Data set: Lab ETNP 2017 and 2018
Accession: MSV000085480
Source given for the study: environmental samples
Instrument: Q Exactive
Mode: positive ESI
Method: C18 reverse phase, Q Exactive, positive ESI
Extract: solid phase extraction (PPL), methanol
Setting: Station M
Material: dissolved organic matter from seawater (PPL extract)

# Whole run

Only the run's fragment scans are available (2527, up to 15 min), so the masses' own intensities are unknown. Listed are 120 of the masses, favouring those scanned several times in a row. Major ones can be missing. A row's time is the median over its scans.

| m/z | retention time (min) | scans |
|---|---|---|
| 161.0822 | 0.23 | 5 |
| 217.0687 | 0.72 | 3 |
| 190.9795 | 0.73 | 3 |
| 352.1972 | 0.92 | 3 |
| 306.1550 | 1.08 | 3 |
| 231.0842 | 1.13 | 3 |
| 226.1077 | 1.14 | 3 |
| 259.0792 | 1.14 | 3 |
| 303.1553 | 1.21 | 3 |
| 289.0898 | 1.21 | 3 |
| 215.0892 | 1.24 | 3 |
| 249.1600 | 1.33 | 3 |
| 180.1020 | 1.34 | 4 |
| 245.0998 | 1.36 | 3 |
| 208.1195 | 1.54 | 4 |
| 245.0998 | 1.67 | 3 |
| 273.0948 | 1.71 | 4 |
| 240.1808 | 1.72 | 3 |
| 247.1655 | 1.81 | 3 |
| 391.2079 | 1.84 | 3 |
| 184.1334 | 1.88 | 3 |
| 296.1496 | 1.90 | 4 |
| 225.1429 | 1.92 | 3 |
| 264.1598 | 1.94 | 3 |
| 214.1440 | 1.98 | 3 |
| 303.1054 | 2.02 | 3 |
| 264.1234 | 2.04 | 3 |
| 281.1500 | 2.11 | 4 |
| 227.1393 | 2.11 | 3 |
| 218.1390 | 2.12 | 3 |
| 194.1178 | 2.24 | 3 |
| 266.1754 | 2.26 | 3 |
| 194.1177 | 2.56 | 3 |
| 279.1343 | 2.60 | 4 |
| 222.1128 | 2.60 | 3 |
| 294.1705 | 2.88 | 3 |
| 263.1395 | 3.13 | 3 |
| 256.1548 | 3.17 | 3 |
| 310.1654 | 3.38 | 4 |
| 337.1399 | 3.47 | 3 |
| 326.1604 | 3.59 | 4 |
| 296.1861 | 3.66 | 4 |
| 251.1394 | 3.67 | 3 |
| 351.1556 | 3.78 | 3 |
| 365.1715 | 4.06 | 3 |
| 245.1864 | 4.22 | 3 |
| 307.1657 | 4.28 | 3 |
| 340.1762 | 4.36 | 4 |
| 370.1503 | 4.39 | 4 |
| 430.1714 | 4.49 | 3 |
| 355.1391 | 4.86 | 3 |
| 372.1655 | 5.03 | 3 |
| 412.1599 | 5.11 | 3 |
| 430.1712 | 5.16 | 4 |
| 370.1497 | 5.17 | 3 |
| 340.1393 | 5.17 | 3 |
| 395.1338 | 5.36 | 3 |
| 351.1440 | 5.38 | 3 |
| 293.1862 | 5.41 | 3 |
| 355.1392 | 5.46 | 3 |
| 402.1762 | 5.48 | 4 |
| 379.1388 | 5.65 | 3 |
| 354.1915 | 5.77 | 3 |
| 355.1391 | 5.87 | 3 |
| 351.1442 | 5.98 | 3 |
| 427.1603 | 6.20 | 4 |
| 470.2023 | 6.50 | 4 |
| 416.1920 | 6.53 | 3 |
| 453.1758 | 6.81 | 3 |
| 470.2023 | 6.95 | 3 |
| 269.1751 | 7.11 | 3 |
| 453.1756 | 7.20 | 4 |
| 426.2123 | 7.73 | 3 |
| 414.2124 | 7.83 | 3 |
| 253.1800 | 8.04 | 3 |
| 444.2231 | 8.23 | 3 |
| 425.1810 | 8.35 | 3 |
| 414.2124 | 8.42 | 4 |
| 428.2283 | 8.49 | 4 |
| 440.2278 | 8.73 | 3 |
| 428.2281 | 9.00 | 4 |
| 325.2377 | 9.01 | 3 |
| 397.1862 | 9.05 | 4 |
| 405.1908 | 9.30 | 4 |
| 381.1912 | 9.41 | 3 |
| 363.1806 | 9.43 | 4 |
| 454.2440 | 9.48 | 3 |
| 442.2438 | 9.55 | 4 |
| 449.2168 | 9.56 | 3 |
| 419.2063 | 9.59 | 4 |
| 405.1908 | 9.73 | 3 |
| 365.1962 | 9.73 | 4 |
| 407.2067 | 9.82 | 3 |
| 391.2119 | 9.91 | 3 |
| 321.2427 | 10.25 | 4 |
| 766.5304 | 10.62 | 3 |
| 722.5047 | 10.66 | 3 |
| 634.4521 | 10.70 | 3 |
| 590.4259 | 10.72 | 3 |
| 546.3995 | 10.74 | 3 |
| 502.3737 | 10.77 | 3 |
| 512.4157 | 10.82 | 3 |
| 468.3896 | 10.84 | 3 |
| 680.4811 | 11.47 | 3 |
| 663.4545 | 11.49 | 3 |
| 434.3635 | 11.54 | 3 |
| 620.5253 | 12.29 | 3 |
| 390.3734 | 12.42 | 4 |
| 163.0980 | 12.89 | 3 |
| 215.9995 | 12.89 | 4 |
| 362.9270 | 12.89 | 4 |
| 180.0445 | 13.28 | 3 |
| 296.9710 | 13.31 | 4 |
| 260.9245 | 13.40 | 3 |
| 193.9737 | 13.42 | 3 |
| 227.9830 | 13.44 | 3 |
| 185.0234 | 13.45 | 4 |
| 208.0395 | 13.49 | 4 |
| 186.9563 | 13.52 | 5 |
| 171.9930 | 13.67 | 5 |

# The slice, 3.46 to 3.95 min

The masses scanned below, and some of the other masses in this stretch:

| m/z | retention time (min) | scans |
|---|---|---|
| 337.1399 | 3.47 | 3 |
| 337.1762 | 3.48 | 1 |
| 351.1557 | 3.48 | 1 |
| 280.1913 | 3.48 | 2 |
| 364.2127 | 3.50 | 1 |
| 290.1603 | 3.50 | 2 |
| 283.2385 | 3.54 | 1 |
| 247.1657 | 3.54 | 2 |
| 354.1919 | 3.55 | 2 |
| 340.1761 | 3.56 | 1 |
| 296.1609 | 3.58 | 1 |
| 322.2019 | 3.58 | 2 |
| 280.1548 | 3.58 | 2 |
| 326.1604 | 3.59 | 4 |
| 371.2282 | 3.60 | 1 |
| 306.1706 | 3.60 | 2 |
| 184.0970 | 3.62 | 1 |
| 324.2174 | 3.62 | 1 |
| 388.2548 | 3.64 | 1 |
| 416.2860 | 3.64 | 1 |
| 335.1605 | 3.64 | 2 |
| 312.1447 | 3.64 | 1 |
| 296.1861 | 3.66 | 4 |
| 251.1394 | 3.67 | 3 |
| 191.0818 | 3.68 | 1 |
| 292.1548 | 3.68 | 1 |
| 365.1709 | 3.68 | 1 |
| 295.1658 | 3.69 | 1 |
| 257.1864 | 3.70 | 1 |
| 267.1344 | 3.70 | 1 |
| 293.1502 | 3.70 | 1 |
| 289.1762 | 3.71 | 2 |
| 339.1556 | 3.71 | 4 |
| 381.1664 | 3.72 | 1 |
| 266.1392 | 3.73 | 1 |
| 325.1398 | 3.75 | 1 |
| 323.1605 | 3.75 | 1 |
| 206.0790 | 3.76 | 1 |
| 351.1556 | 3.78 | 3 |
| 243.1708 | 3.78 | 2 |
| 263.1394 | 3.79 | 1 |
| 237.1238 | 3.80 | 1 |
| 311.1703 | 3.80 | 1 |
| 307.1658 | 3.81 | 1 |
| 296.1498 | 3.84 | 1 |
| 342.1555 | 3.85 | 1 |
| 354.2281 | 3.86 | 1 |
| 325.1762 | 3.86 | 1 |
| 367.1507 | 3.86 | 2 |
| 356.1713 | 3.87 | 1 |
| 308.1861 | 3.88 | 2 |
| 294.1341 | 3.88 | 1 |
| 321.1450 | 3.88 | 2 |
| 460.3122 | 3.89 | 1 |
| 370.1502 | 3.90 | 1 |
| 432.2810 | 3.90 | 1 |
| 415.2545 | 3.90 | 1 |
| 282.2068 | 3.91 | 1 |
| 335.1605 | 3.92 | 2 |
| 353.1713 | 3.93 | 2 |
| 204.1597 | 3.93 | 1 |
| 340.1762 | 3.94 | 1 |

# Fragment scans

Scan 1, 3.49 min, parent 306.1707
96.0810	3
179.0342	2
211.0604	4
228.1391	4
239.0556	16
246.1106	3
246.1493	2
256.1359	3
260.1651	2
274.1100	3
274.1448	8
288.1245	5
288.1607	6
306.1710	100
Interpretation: Tentative composition C17H24NO4+.

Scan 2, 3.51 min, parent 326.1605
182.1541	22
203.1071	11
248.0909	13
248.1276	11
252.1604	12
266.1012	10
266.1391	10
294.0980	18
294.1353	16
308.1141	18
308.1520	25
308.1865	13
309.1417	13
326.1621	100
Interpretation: Tentative composition C16H24NO6+. Estimated probability 0.72.
Assigned peaks:
182.1541 = C11H20NO+
203.1071 = C13H15O2+
248.1276 = C14H18NO3+
252.1604 = C14H22NO3+
266.1391 = C14H20NO4+
326.1621 = C16H24NO6+ precursor

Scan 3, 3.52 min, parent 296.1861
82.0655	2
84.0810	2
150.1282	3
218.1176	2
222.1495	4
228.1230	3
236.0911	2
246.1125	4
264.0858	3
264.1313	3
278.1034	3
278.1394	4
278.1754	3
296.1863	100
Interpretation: Tentative composition C16H26NO4+. This scan alone may not settle the call.

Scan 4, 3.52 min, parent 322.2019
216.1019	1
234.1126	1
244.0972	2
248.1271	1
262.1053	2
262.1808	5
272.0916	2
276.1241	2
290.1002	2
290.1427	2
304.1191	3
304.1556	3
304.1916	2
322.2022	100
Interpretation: Tentative composition C18H28NO4+. This scan alone may not settle the call.

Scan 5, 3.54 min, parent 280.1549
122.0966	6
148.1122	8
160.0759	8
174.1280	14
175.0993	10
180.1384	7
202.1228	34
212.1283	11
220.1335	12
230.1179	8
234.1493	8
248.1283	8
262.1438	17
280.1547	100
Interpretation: The ion is C15H22NO4+. Estimated probability 1.00.
Assigned peaks:
122.0966 = C8H12N+
148.1122 = C10H14N+
160.0759 = C10H10NO+
174.1280 = C12H16N+
175.0993 = C11H13NO+•
180.1384 = C11H18NO+
202.1228 = C13H16NO+
212.1283 = C11H18NO3+
220.1335 = C13H18NO2+
230.1179 = C14H16NO2+
234.1493 = C14H20NO2+
248.1283 = C14H18NO3+
262.1438 = C15H20NO3+
280.1547 = C15H22NO4+ precursor

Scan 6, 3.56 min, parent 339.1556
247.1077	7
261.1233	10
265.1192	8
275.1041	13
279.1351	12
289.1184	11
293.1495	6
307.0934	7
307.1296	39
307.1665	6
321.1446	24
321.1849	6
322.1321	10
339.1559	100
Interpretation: The ion is C16H23N2O6+. Estimated probability 0.98.
Assigned peaks:
247.1077 = C13H15N2O3+
261.1233 = C14H17N2O3+
265.1192 = C13H17N2O4+
279.1351 = C14H19N2O4+
289.1184 = C15H17N2O4+
293.1495 = C15H21N2O4+
307.1296 = C15H19N2O5+
321.1446 = C16H21N2O5+
339.1559 = C16H23N2O6+ precursor

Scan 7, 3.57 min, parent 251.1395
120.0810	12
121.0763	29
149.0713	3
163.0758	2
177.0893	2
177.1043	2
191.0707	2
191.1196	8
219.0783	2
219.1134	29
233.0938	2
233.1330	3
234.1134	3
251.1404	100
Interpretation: Ion C13H19N2O3+, likely [M+H]+ of C13H18N2O3; structure open. This scan alone may not settle the call. Estimated probability 0.71.
Assigned peaks:
120.0810 = C8H10N+
121.0763 = C7H9N2+
149.0713 = C8H9N2O+
163.0758 = C10H11O2+
191.0707 = C11H11O3+
219.1134 = C12H15N2O2+
234.1134 = C13H16NO3+
251.1404 = C13H19N2O3+ precursor

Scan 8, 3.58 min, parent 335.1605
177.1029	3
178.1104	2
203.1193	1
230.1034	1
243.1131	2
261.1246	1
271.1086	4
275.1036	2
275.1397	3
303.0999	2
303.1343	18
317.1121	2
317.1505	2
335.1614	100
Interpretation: The ion is C17H23N2O5+. Estimated probability 0.98.
Assigned peaks:
177.1029 = C10H13N2O+
178.1104 = C10H14N2O+•
230.1034 = C10H16NO5+
243.1131 = C14H15N2O2+
261.1246 = C14H17N2O3+
271.1086 = C15H15N2O3+
275.1036 = C14H15N2O4+
275.1397 = C15H19N2O3+
303.1343 = C16H19N2O4+
317.1505 = C17H21N2O4+
335.1614 = C17H23N2O5+ precursor

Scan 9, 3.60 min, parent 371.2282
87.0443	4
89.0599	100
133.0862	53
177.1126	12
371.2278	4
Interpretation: Best structure, with high confidence: Octaethylene glycol, OCCOCCOCCOCCOCCOCCOCCOCCO (C16H34O9, [M+H]+). Estimated probability 0.92. Likely class: Organooxygen compounds.
Assigned peaks:
87.0443 = C4H7O2+
89.0599 = C4H9O2+ (*CCOCCO)
133.0862 = C6H13O3+ (*CCOCCOCCO)
177.1126 = C8H17O4+ (*CCOCCOCCOCCO)
371.2278 = C16H35O9+ precursor
Structure candidates for C16H34O9 [M+H]+, most likely first:
Octaethylene glycol, OCCOCCOCCOCCOCCOCCOCCOCCO (0.92)
none of these (0.08)

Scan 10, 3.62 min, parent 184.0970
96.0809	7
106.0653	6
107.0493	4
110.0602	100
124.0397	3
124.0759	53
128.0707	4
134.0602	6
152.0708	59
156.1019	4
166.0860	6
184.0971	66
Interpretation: Ion C9H14NO3+, likely [M+H]+ of C9H13NO3; structure open. Estimated probability 0.81.
Assigned peaks:
96.0809 = C6H10N+
106.0653 = C7H8N+
107.0493 = C7H7O+
110.0602 = C6H8NO+
124.0759 = C7H10NO+
134.0602 = C8H8NO+
152.0708 = C8H10NO2+
156.1019 = C8H14NO2+
166.0860 = C9H12NO2+
184.0971 = C9H14NO3+ precursor

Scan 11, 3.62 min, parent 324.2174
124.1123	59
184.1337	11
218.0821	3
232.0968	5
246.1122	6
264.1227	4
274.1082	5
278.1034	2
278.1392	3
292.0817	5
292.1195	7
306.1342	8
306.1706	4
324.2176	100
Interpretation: Ion C18H30NO4+, likely [M+H]+ of C18H29NO4; structure open. Estimated probability 0.86.
Assigned peaks:
124.1123 = C8H14N+
184.1337 = C10H18NO2+
324.2176 = C18H30NO4+ precursor

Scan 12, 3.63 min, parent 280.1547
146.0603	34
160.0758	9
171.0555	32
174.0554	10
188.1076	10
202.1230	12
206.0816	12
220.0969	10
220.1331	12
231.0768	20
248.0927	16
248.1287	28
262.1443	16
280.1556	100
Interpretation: The ion is C15H22NO4+. Estimated probability 0.99.
Assigned peaks:
146.0603 = C9H8NO+
160.0758 = C10H10NO+
188.1076 = C12H14NO+
202.1230 = C13H16NO+
206.0816 = C11H12NO3+
220.0969 = C12H14NO3+
220.1331 = C13H18NO2+
248.1287 = C14H18NO3+
262.1443 = C15H20NO3+
280.1556 = C15H22NO4+ precursor

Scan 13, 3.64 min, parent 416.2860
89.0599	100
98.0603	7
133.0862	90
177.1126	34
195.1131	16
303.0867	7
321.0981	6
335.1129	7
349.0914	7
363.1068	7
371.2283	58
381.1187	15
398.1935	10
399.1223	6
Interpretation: Ion C18H42NO9+, likely [M+NH4]+ of C18H38O9; structure open. Estimated probability 0.92. Likely class: Organooxygen compounds.
Assigned peaks:
89.0599 = C4H9O2+
133.0862 = C6H13O3+
177.1126 = C8H17O4+
371.2283 = C16H35O9+

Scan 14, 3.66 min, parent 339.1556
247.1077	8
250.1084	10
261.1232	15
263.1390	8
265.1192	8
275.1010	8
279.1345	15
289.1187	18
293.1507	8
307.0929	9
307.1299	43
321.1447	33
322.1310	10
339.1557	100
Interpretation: The ion is C16H23N2O6+. Estimated probability 0.98.
Assigned peaks:
247.1077 = C13H15N2O3+
250.1084 = C13H16NO4+
261.1232 = C14H17N2O3+
263.1390 = C14H19N2O3+
265.1192 = C13H17N2O4+
279.1345 = C14H19N2O4+
289.1187 = C15H17N2O4+
293.1507 = C15H21N2O4+
307.1299 = C15H19N2O5+
321.1447 = C16H21N2O5+
339.1557 = C16H23N2O6+ precursor

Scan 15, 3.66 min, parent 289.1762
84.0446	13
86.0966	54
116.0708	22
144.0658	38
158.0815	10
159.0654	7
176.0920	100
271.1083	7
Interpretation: Ion C13H25N2O5+, likely [M+H]+ of C13H24N2O5; structure open. Estimated probability 1.00. Likely class: Carboxylic acids and derivatives.
Assigned peaks:
84.0446 = C4H6NO+
86.0966 = C5H12N+
116.0708 = C5H10NO2+
144.0658 = C6H10NO3+
158.0815 = C7H12NO3+
159.0654 = C7H11O4+
176.0920 = C7H14NO4+

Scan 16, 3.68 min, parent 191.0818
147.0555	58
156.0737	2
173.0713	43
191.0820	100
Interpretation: Ion C10H11N2O2+, likely [M+H]+ of C10H10N2O2; structure open. Estimated probability 0.89.
Assigned peaks:
147.0555 = C8H7N2O+
173.0713 = C10H9N2O+
191.0820 = C10H11N2O2+ precursor
Structure candidates for C10H10N2O2 [M+H]+, most likely first:
3-(2-Hydroxyethyl)quinazolin-4(3H)-one, O=c1c2ccccc2ncn1CCO (0.10)
2-[(1S)-1-hydroxyethyl]-1H-quinazolin-4-one, CC(O)c1nc(O)c2ccccc2n1 (0.05)
none of these (0.85)

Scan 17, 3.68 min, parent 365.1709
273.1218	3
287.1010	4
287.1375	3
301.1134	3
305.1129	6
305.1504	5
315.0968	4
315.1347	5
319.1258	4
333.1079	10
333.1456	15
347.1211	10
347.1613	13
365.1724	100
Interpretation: The ion is C18H25N2O6+. Estimated probability 0.97.
Assigned peaks:
273.1218 = C12H19NO6+•
287.1375 = C13H21NO6+•
305.1129 = C15H17N2O5+
305.1504 = C16H21N2O4+
315.1347 = C17H19N2O4+
333.1456 = C17H21N2O5+
347.1613 = C18H23N2O5+
365.1724 = C18H25N2O6+ precursor

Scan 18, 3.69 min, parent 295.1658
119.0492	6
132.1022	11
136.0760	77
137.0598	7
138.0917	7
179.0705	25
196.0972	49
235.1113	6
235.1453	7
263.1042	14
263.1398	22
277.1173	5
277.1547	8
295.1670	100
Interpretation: Ion C15H23N2O4+, likely [M+H]+ of C15H22N2O4; structure open. Estimated probability 0.94. Likely class: Carboxylic acids and derivatives.
Assigned peaks:
119.0492 = C8H7O+
132.1022 = C6H14NO2+
136.0760 = C8H10NO+
137.0598 = C8H9O2+
138.0917 = C8H12NO+
179.0705 = C10H11O3+
196.0972 = C10H14NO3+
235.1453 = C13H19N2O2+
263.1398 = C14H19N2O3+
277.1547 = C15H21N2O3+
295.1670 = C15H23N2O4+ precursor
Structure candidates for C15H22N2O4 [M+H]+, most likely first:
COC(=O)C(Cc1ccc(O)cc1)NC(=O)C(N)C(C)C (0.28)
none of these (0.72)

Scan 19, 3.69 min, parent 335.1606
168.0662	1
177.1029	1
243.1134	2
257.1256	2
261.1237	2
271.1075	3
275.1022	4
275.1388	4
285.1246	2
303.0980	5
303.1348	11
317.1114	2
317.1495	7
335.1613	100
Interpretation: The ion is C17H23N2O5+. Estimated probability 0.98.
Assigned peaks:
168.0662 = C8H10NO3+
177.1029 = C10H13N2O+
243.1134 = C14H15N2O2+
257.1256 = C12H19NO5+•
261.1237 = C14H17N2O3+
271.1075 = C15H15N2O3+
275.1022 = C14H15N2O4+
275.1388 = C15H19N2O3+
285.1246 = C16H17N2O3+
303.1348 = C16H19N2O4+
317.1495 = C17H21N2O4+
335.1613 = C17H23N2O5+ precursor

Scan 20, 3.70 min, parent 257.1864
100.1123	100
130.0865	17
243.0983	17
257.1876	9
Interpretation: Ion C13H25N2O3+, likely [M+H]+ of C13H24N2O3; structure open. Estimated probability 0.72. Likely class: Carboxylic acids and derivatives.
Assigned peaks:
100.1123 = C6H14N+
130.0865 = C6H12NO2+
257.1876 = C13H25N2O3+ precursor
Structure candidates for C13H24N2O3 [M+H]+, most likely first:
CCC(C)C(NC)C(=O)N1CCCC1C(=O)OC (in silico) (0.12)
none of these (0.88)

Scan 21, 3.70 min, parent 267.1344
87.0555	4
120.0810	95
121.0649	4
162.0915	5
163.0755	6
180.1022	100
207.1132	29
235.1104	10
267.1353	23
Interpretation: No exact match. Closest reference: 3-hydroxypentanoyl phenylalanine, CCC(O)CC(=O)NC(Cc1ccccc1)C(=O)O ([M+H]+ 266.1387), shifted by +0.9952 (+N -CH). 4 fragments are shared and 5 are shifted. Ion C13H19N2O4+, neutral C13H18N2O4. The formula is firmer than the structure.
Assigned peaks:
120.0810 = C8H10N+
121.0649 = C8H9O+
163.0755 = C10H11O2+
180.1022 = C10H14NO2+
207.1132 = C11H15N2O2+
267.1353 = C13H19N2O4+ precursor

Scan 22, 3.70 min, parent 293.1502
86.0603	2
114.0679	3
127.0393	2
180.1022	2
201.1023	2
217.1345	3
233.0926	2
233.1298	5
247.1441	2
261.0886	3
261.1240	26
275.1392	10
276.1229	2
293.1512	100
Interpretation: The ion is C15H21N2O4+. This scan alone may not settle the call. Estimated probability 0.94.
Assigned peaks:
86.0603 = C4H8NO+
127.0393 = C6H7O3+
180.1022 = C10H14NO2+
201.1023 = C12H13N2O+
217.1345 = C13H17N2O+
233.0926 = C12H13N2O3+
247.1441 = C14H19N2O2+
261.1240 = C14H17N2O3+
275.1392 = C15H19N2O3+
276.1229 = C15H18NO4+
293.1512 = C15H21N2O4+ precursor

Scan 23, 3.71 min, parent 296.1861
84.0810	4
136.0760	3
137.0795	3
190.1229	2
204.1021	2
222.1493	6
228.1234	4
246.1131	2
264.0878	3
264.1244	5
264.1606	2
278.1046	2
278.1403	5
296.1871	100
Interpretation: Ion C16H26NO4+, likely [M+H]+ of C16H25NO4; structure open. Estimated probability 0.81.
Assigned peaks:
84.0810 = C5H10N+
136.0760 = C8H10NO+
190.1229 = C12H16NO+
222.1493 = C13H20NO2+
228.1234 = C11H18NO4+
264.1606 = C15H22NO3+
296.1871 = C16H26NO4+ precursor

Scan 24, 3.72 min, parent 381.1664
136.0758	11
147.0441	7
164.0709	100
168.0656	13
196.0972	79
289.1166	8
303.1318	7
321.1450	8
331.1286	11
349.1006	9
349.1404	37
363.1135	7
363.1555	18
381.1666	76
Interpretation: Ion C18H25N2O7+, likely [M+H]+ of C18H24N2O7; structure open. Estimated probability 0.70.
Assigned peaks:
136.0758 = C8H10NO+
147.0441 = C9H7O2+
164.0709 = C9H10NO2+
168.0656 = C8H10NO3+
196.0972 = C10H14NO3+
321.1450 = C16H21N2O5+
331.1286 = C17H19N2O5+
349.1404 = C17H21N2O6+
363.1555 = C18H23N2O6+
381.1666 = C18H25N2O7+ precursor

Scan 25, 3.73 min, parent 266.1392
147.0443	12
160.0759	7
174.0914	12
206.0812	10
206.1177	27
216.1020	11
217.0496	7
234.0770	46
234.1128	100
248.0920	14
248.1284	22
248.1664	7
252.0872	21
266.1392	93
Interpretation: The ion is C14H20NO4+. Estimated probability 0.96.
Assigned peaks:
147.0443 = C9H7O2+
160.0759 = C10H10NO+
174.0914 = C11H12NO+
206.0812 = C11H12NO3+
206.1177 = C12H16NO2+
216.1020 = C13H14NO2+
234.1128 = C13H16NO3+
248.1284 = C14H18NO3+
266.1392 = C14H20NO4+ precursor

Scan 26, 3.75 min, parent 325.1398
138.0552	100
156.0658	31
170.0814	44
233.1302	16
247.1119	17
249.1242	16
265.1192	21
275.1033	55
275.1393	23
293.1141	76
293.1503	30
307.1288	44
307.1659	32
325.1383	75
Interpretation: The ion is C15H21N2O6+. Estimated probability 0.98.
Assigned peaks:
138.0552 = C7H8NO2+
156.0658 = C7H10NO3+
170.0814 = C8H12NO3+
249.1242 = C13H17N2O3+
265.1192 = C13H17N2O4+
275.1033 = C14H15N2O4+
293.1141 = C14H17N2O5+
307.1288 = C15H19N2O5+
325.1383 = C15H21N2O6+ precursor

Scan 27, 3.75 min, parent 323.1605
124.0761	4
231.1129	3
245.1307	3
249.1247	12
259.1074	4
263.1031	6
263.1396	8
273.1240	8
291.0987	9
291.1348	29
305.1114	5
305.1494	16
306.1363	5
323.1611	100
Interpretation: The ion is C16H23N2O5+. Estimated probability 0.97.
Assigned peaks:
124.0761 = C7H10NO+
231.1129 = C13H15N2O2+
259.1074 = C14H15N2O3+
263.1031 = C13H15N2O4+
263.1396 = C14H19N2O3+
273.1240 = C15H17N2O3+
291.1348 = C15H19N2O4+
305.1494 = C16H21N2O4+
323.1611 = C16H23N2O5+ precursor

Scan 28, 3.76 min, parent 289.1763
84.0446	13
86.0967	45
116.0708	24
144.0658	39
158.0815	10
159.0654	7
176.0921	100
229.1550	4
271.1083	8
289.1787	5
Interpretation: Ion C13H25N2O5+, likely [M+H]+ of C13H24N2O5; structure open. Estimated probability 1.00. Likely class: Carboxylic acids and derivatives.
Assigned peaks:
84.0446 = C4H6NO+
86.0967 = C5H12N+
116.0708 = C5H10NO2+
144.0658 = C6H10NO3+
158.0815 = C7H12NO3+
159.0654 = C7H11O4+
176.0921 = C7H14NO4+
289.1787 = C13H25N2O5+ precursor

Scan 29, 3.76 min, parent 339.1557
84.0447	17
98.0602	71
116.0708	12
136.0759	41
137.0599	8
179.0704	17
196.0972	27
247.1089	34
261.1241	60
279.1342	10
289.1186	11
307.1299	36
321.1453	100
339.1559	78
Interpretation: Ion C16H23N2O6+, likely [M+H]+ of C16H22N2O6; structure open. Estimated probability 0.98. Likely class: Carboxylic acids and derivatives.
Assigned peaks:
84.0447 = C4H6NO+
98.0602 = C5H8NO+
116.0708 = C5H10NO2+
136.0759 = C8H10NO+
137.0599 = C8H9O2+
179.0704 = C10H11O3+
196.0972 = C10H14NO3+
247.1089 = C13H15N2O3+
261.1241 = C14H17N2O3+
279.1342 = C14H19N2O4+
289.1186 = C15H17N2O4+
307.1299 = C15H19N2O5+
321.1453 = C16H21N2O5+
339.1559 = C16H23N2O6+ precursor

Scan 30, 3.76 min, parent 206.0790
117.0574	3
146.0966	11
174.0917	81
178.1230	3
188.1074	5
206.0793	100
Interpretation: The ion is C9H13NNaO3+. This ion alone may not settle the call.

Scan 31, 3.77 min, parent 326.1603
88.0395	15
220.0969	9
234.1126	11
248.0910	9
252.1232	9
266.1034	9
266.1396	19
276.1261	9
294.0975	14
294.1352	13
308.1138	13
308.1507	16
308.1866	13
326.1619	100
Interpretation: The ion is C16H24NO6+. Estimated probability 0.99.
Assigned peaks:
88.0395 = C3H6NO2+
220.0969 = C12H14NO3+
234.1126 = C13H16NO3+
252.1232 = C13H18NO4+
266.1034 = C13H16NO5+
266.1396 = C14H20NO4+
326.1619 = C16H24NO6+ precursor

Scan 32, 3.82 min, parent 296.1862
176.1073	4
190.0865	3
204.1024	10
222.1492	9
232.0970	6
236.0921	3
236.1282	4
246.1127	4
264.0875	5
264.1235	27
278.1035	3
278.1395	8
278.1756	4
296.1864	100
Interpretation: Tentative composition C16H26NO4+. This scan alone may not settle the call.

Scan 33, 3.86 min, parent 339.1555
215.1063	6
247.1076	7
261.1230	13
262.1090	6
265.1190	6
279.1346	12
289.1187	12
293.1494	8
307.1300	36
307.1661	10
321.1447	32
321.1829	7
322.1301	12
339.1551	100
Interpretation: The ion is C16H23N2O6+. Estimated probability 0.98.
Assigned peaks:
215.1063 = C14H15O2+
247.1076 = C13H15N2O3+
261.1230 = C14H17N2O3+
265.1190 = C13H17N2O4+
279.1346 = C14H19N2O4+
289.1187 = C15H17N2O4+
293.1494 = C15H21N2O4+
307.1300 = C15H19N2O5+
321.1447 = C16H21N2O5+
339.1551 = C16H23N2O6+ precursor

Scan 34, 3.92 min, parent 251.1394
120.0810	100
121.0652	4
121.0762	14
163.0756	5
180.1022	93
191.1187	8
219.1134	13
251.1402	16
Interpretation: [M+H]+ of C13H18N2O3; a weak lead is COC(=O)C(Cc1ccccc1)NC(=O)C(C)N or something close to it. Estimated probability 0.63. Likely class: Carboxylic acids and derivatives.
Assigned peaks:
120.0810 = C8H10N+
121.0762 = C7H9N2+
163.0756 = C10H11O2+
180.1022 = C10H14NO2+
191.1187 = C11H15N2O+
219.1134 = C12H15N2O2+
251.1402 = C13H19N2O3+ precursor

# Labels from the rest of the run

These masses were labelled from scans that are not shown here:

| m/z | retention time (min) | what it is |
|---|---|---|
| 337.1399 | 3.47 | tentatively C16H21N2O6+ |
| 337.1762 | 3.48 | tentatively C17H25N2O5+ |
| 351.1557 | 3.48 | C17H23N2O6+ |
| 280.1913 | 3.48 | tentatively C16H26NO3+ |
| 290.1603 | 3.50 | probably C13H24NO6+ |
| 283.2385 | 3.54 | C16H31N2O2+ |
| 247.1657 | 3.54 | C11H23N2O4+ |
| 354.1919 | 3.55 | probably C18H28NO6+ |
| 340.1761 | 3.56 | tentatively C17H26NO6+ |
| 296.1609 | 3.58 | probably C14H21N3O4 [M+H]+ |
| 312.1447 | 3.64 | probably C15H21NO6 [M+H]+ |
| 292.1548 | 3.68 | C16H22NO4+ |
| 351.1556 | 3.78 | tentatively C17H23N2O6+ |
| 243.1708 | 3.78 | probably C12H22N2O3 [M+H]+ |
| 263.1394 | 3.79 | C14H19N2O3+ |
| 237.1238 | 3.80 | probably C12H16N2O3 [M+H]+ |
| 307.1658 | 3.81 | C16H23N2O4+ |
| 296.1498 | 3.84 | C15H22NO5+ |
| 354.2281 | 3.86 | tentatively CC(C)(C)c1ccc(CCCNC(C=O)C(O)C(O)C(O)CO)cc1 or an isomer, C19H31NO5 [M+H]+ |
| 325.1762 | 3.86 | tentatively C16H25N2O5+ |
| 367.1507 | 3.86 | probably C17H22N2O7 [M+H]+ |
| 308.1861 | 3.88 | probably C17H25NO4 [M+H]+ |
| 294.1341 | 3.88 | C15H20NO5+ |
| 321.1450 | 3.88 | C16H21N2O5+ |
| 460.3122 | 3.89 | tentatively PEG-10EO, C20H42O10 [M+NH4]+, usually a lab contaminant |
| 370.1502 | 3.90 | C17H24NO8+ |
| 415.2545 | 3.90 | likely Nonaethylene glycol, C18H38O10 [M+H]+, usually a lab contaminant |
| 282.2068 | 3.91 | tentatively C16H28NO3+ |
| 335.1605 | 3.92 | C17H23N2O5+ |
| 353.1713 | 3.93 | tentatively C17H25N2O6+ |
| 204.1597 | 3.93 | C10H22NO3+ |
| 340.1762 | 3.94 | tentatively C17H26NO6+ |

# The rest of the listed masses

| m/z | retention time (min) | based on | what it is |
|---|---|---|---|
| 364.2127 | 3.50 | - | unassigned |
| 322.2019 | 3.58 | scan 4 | tentatively C18H28NO4+ |
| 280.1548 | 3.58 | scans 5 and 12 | C15H22NO4+ |
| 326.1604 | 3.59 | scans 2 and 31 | tentatively C16H24NO6+ |
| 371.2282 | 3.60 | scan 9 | Octaethylene glycol, C16H34O9 [M+H]+, usually a lab contaminant |
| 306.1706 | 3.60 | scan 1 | tentatively C17H24NO4+ |
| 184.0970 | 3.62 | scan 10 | probably C9H13NO3 [M+H]+ |
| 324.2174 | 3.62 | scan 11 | probably C18H29NO4 [M+H]+ |
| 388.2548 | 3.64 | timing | probably [M+NH4]+ of the molecule that gives 371.2282 (Octaethylene glycol), usually a lab contaminant |
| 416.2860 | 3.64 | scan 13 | probably C18H38O9 [M+NH4]+, in a PEG-type series, so probably a contaminant |
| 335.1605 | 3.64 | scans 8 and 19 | C17H23N2O5+ |
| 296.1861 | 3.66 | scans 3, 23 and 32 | probably C16H25NO4 [M+H]+ |
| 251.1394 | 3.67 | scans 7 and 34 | tentatively COC(=O)C(Cc1ccccc1)NC(=O)C(C)N or an isomer, C13H18N2O3 [M+H]+ |
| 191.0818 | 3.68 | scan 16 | probably C10H10N2O2 [M+H]+ |
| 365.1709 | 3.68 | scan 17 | C18H25N2O6+ |
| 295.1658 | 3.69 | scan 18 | probably C15H22N2O4 [M+H]+ |
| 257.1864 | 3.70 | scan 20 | probably C13H24N2O3 [M+H]+ |
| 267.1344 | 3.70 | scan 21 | probably C13H18N2O4 [M+H]+ |
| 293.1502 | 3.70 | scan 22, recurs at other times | probably C15H21N2O4+ (perhaps background, or a peak's tail) |
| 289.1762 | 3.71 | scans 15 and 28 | probably C13H24N2O5 [M+H]+ |
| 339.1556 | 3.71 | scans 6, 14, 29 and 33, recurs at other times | probably C16H22N2O6 [M+H]+ (perhaps background, or a peak's tail) |
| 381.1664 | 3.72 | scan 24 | probably C18H24N2O7 [M+H]+ |
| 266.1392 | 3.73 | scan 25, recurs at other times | C14H20NO4+ (perhaps background, or a peak's tail) |
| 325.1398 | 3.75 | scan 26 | C15H21N2O6+ |
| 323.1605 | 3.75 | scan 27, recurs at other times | C16H23N2O5+ (perhaps background, or a peak's tail) |
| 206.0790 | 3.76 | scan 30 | probably C9H13NNaO3+ |
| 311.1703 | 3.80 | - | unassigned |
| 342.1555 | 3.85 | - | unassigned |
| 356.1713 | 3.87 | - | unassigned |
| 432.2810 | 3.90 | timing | probably [M+NH4]+ of the molecule that gives 415.2545 (likely Nonaethylene glycol), usually a lab contaminant |

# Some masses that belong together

- At 3.60 min, 2 masses probably come from one molecule, Octaethylene glycol (C16H34O9), usually a lab contaminant: 371.2282 [M+H]+ and 388.2548 [M+NH4]+.
- At 3.90 min, 2 masses probably come from one molecule, likely Nonaethylene glycol (C18H38O10), usually a lab contaminant: 415.2545 [M+H]+ and 432.2810 [M+NH4]+.